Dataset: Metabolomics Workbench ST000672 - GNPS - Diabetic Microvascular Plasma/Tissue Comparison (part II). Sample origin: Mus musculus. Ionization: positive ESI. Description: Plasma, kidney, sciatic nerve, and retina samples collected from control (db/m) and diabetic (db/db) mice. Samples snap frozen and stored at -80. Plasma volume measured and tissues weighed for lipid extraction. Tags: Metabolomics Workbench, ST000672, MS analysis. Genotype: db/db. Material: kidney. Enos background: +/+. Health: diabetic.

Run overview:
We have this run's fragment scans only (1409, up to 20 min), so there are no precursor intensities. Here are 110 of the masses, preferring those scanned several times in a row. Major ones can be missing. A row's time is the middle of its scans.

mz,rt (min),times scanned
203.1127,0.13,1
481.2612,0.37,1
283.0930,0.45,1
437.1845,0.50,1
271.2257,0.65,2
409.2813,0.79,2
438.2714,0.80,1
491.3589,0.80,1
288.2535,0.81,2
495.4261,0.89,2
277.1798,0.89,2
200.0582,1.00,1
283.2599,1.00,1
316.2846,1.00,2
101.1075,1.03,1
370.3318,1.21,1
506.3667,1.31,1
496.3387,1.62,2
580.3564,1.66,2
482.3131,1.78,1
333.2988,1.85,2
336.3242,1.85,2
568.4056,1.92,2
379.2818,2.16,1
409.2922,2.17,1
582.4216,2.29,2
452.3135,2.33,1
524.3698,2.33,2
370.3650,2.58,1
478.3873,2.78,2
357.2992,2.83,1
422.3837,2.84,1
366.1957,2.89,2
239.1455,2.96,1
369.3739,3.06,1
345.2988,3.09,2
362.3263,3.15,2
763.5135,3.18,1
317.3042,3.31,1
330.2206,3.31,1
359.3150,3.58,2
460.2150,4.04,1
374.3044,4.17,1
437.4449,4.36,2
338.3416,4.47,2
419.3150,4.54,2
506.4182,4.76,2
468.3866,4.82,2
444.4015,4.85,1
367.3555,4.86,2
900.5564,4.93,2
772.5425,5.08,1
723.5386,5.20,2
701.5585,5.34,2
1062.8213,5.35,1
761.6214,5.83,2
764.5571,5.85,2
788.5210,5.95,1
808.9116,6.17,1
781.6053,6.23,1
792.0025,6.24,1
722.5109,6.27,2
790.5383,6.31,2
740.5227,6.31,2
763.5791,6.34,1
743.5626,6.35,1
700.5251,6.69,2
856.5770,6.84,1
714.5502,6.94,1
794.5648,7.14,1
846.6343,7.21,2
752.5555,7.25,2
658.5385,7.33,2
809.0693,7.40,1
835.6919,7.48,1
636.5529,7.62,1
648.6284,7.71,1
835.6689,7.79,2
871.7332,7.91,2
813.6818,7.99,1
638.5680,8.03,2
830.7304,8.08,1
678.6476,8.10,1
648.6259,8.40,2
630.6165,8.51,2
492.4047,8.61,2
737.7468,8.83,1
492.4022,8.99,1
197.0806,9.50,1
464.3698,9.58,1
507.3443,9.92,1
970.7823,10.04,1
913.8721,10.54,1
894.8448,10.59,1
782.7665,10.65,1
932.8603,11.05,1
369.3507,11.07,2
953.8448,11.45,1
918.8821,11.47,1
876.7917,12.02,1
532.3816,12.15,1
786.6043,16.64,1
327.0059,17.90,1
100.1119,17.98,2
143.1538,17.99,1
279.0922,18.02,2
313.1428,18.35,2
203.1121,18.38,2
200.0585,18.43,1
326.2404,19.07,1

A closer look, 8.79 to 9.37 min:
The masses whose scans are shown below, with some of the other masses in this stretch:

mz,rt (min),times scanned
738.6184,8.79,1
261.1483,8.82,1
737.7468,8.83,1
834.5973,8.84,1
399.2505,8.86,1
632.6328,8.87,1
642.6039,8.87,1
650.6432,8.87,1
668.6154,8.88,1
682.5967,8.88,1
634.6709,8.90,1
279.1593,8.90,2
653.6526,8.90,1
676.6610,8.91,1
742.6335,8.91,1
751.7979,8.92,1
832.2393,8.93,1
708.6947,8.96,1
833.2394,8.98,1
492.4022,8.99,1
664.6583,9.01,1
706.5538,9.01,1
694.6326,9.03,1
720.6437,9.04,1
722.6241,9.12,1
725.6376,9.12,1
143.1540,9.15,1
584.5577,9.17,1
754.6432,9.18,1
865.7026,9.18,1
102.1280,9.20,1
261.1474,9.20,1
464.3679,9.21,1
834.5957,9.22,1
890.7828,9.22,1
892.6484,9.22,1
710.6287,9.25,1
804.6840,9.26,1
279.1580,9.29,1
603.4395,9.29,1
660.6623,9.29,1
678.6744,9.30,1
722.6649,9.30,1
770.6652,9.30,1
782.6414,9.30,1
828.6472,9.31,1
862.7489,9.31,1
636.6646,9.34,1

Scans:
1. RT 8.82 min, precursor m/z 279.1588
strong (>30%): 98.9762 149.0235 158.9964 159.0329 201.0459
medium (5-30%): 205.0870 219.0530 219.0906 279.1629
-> Best ion formula, uncertain: C16H23O4+. May be an in-source fragment. Some main peaks are unassigned, so the spectrum may be mixed.

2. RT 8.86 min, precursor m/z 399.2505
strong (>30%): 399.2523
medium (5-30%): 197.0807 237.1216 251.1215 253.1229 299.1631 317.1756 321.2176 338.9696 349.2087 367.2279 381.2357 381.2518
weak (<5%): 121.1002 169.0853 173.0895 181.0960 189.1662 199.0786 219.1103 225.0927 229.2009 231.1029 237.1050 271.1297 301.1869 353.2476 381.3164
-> Best ion formula, uncertain: C25H35O4+. This scan alone may not settle the call.

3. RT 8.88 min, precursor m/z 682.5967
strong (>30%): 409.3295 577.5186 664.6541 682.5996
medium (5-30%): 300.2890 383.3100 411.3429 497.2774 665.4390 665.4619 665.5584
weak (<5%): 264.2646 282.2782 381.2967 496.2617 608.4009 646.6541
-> Best ion formula, uncertain: C41H80NO6+.
Peaks:
  282.2782 = C18H36NO+
  300.2890 = C18H38NO2+
  409.3295 = C25H45O4+
  577.5186 = C37H69O4+
  682.5996 = precursor

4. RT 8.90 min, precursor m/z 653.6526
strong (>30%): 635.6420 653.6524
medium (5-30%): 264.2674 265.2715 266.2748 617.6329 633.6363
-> Losses from the precursor: H2O to 635.6420. Tentative formulas, best first: C41H85N2O3+, score 0.94. If right, neutral C41H84N2O3, [M+H]+. If C41H85N2O3+: fragments: 635.6420 C41H83N2O2+, 617.6329 C41H81N2O+, 264.2674 C18H34N+. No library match.

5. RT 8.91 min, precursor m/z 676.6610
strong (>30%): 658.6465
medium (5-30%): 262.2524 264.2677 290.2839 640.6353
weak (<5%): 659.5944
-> Tentatively the lipid Cer 44:2;O2 (C44H85NO3, [M+H]+). (p = 0.60).
Peaks:
  262.2524 = C18H32N+
  264.2677 = C18H34N+
  290.2839 = C20H36N+
  640.6353 = C44H82NO+ loss of 2 H2O
  658.6465 = C44H84NO2+ loss of H2O

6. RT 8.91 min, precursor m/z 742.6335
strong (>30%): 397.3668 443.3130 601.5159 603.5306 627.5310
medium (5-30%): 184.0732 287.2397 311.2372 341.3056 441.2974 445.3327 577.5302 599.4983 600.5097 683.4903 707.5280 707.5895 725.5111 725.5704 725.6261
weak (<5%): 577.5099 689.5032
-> Best ion formula, uncertain: C47H84NO5+.
Peaks:
  311.2372 = C22H31O+
  341.3056 = C21H41O3+
  397.3668 = C25H49O3+
  443.3130 = C28H43O4+
  445.3327 = C28H45O4+
  601.5159 = C39H69O4+
  603.5306 = C39H71O4+
  627.5310 = C41H71O4+

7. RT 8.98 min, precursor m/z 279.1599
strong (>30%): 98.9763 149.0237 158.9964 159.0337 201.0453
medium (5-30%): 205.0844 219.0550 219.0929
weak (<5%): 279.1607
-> Probably not a sample metabolite as such: calcium adduct ion, CaC10H27N2O4+. (p = 0.73)

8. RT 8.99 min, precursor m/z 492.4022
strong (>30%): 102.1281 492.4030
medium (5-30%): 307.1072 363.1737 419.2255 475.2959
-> Fragments with one fitting formula: 102.1281 C6H16N+. Tentative formulas, best first: C30H54NO4+, score 0.18. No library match.

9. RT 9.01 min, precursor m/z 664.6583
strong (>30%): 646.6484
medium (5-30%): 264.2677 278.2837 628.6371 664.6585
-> Likely formula C43H85NO3 ([M+H]+, ion C43H86NO3+). (p = 0.99). Likely class: Sphingolipids.
Peaks:
  264.2677 = C18H34N+
  278.2837 = C19H36N+
  628.6371 = C43H82NO+ loss of 2 H2O
  646.6484 = C43H84NO2+ loss of H2O
  664.6585 = precursor

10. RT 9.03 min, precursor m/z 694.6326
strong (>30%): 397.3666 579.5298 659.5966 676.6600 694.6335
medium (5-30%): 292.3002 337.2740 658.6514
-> Level 3: DG 18:2_22:0 | C43H80O5 | [M+NH4]+.
Peaks:
  292.3002 = C20H38N+
  337.2740 = C21H37O3+
  397.3666 = C25H49O3+
  659.5966 = C43H79O4+ loss of H2O + NH3
  694.6335 = precursor

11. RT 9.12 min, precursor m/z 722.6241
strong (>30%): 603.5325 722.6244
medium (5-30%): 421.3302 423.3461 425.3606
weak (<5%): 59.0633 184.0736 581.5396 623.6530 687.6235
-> triacylglycerol; TG 41:2; C44H80O6; [M+NH4]+.
Peaks:
  421.3302 = C26H45O4+
  423.3461 = C26H47O4+
  425.3606 = C26H49O4+
  603.5325 = C39H71O4+
  722.6244 = precursor

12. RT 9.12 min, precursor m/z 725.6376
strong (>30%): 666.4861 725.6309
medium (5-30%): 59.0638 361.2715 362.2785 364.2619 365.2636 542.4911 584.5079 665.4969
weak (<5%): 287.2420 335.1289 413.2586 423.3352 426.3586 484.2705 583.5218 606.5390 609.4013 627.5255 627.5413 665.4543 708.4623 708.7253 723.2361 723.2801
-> Best ion formula, uncertain: C43H85N2O6+. This ion alone may not settle the call.

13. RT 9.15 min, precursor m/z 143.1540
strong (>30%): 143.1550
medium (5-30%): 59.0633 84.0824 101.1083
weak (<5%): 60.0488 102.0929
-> Likely formula C8H18N2 ([M+H]+, ion C8H19N2+).

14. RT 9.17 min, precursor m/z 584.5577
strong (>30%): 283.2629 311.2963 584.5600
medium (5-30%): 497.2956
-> Ion formula C36H74NO4+; adduct and structure open. (p = 0.94). Likely class: Fatty Acyls.
Peaks:
  283.2629 = C18H35O2+
  311.2963 = C20H39O2+
  584.5600 = precursor

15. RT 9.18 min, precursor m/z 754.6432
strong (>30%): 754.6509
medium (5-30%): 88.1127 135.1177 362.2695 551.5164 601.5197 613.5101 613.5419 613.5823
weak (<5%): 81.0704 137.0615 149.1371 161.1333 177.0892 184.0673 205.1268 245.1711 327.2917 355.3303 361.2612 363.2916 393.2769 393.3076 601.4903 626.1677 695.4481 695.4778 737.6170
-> Best ion formula, uncertain: C52H84NO2+. This scan alone may not settle the call.

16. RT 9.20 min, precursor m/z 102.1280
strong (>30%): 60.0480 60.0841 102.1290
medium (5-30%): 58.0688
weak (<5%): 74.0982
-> Best ion formula, uncertain: C6H16N+.

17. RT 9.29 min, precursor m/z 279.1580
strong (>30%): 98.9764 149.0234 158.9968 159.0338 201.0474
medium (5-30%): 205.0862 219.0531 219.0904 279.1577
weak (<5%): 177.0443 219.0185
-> Probably not a sample metabolite as such: calcium adduct ion, CaC10H27N2O4+. (p = 0.73)

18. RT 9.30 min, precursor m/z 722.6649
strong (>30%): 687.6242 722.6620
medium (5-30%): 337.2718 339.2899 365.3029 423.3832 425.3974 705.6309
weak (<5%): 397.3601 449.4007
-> Likely formula C45H84O5 ([M+NH4]+, ion C45H88NO5+). (p = 0.96). Likely class: Glycerolipids.
Peaks:
  337.2718 = C21H37O3+
  339.2899 = C21H39O3+
  365.3029 = C23H41O3+
  423.3832 = C27H51O3+
  425.3974 = C27H53O3+
  449.4007 = C29H53O3+
  687.6242 = C45H83O4+ loss of H2O + NH3
  722.6620 = precursor

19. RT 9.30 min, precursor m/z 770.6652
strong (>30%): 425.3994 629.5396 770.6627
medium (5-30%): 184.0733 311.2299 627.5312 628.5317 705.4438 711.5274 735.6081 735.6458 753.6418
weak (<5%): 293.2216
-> Ion formula C49H88NO5+; adduct and structure open. (p = 0.98). Likely class: Glycerolipids.
Peaks:
  425.3994 = C27H53O3+
  627.5312 = C41H71O4+
  628.5317 = C40H70NO4+
  629.5396 = C40H71NO4+•
  753.6418 = C49H85O5+ loss of NH3
  770.6627 = precursor

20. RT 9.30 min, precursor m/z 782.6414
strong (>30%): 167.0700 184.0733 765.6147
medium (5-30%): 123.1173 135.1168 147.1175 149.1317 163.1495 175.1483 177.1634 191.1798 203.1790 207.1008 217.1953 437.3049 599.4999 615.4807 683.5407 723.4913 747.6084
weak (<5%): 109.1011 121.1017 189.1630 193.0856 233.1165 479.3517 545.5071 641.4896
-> Losses from the precursor: NH3 to 765.6147. Fragments with one fitting formula: 149.1317 C11H17+, 147.1175 C11H15+, 135.1168 C10H15+, 123.1173 C9H15+. No confident formula. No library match.

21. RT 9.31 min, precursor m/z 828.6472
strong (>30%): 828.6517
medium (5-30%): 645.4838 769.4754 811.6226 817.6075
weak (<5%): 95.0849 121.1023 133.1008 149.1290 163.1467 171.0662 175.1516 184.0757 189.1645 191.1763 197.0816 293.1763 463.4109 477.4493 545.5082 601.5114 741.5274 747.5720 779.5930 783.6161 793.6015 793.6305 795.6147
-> Best ion formula, uncertain: C47H91NO8P+. This scan alone may not settle the call. (p = 0.72).
Peaks:
  95.0849 = C7H11+
  133.1008 = C10H13+
  171.0662 = C8H11O4+
  184.0757 = C12H10NO+
  189.1645 = C14H21+
  197.0816 = C10H13O4+
  293.1763 = C17H25O4+
  645.4838 = C36H70O7P+
  747.5720 = C45H80O6P+
  779.5930 = C46H84O7P+
  783.6161 = C45H86NO7P+•
  793.6305 = C47H88NO6P+•
  795.6147 = C46H86NO7P+•
  811.6226 = C47H88O8P+ loss of NH3
  828.6517 = precursor

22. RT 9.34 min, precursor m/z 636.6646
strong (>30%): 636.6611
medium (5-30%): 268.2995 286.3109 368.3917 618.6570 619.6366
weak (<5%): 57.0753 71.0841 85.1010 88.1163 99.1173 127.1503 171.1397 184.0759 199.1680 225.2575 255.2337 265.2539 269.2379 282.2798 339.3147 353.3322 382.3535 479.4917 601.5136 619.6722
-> Likely formula C42H85NO2 ([M+H]+, ion C42H86NO2+). (p = 0.92).
Peaks:
  85.1010 = C6H13+
  99.1173 = C7H15+
  199.1680 = C12H23O2+
  225.2575 = C16H33+
  265.2539 = C18H33O+
  268.2995 = C18H38N+
  282.2798 = C18H36NO+
  286.3109 = C18H40NO+
  618.6570 = C42H84NO+ loss of H2O
  619.6366 = C42H83O2+ loss of NH3
  636.6611 = precursor
Structure candidates for C42H85NO2 [M+H]+, most likely first:
  N-[(2S,3R)-3-hydroxyoctadecan-2-yl]tetracosanamide, CCCCCCCCCCCCCCCCCCCCCCCC(=O)NC(C)C(O)CCCCCCCCCCCCCCC (0.52)
  N-(1-hydroxyoctadecan-2-yl)tetracosanamide, CCCCCCCCCCCCCCCCCCCCCCCC(=O)NC(CO)CCCCCCCCCCCCCCCC (0.05)
  none of these (0.43)

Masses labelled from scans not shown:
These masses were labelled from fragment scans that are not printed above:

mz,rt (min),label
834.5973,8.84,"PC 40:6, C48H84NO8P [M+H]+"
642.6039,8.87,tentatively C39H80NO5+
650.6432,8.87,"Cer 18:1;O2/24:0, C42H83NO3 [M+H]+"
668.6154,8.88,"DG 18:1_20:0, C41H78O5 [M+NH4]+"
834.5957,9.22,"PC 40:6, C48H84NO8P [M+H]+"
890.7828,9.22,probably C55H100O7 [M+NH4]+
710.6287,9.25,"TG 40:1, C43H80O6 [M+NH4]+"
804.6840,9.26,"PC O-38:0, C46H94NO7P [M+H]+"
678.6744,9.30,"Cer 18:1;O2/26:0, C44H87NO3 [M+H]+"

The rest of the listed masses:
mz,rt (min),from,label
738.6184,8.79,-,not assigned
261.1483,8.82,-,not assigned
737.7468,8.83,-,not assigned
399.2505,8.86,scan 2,tentatively C25H35O4+
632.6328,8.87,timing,probably [M+H-H2O]+ of the molecule that gives 650.6432 (Cer 18:1;O2/24:0)
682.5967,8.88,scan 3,tentatively C41H80NO6+
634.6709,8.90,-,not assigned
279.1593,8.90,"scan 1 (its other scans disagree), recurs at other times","tentatively C16H23O4+ (the spectrum may be mixed) (perhaps background, or a peak's tail)"
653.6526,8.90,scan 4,not assigned
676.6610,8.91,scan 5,"tentatively Cer 44:2;O2, C44H85NO3 [M+H]+"
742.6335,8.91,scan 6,tentatively C47H84NO5+
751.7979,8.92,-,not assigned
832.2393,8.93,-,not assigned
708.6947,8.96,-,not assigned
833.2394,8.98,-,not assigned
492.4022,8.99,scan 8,not assigned
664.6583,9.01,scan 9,probably C43H85NO3 [M+H]+
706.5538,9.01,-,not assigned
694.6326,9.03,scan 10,"DG 18:2_22:0, C43H80O5 [M+NH4]+"
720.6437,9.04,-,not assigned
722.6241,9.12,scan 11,"TG 41:2, C44H80O6 [M+NH4]+"
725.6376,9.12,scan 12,tentatively C43H85N2O6+
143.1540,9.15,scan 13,probably C8H18N2 [M+H]+
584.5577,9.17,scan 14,C36H74NO4+
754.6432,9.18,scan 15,tentatively C52H84NO2+
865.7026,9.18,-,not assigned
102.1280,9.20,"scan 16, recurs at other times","tentatively C6H16N+ (perhaps background, or a peak's tail)"
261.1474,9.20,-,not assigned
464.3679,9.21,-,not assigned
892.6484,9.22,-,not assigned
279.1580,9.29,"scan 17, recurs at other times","probably a calcium adduct ion (perhaps background, or a peak's tail)"
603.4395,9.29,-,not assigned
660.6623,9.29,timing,probably [M+H-H2O]+ of the molecule that gives 678.6744 (Cer 18:1;O2/26:0)
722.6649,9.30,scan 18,probably C45H84O5 [M+NH4]+
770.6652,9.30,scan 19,C49H88NO5+
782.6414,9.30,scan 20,not assigned
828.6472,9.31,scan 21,tentatively C47H91NO8P+
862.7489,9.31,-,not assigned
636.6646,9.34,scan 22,probably C42H85NO2 [M+H]+

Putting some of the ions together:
- At 8.87 min, 2 masses probably come from one molecule, Cer 18:1;O2/24:0 (C42H83NO3): 650.6432 [M+H]+ and 632.6328 [M+H-H2O]+.
- At 9.30 min, 2 masses probably come from one molecule, Cer 18:1;O2/26:0 (C44H87NO3): 678.6744 [M+H]+ and 660.6623 [M+H-H2O]+.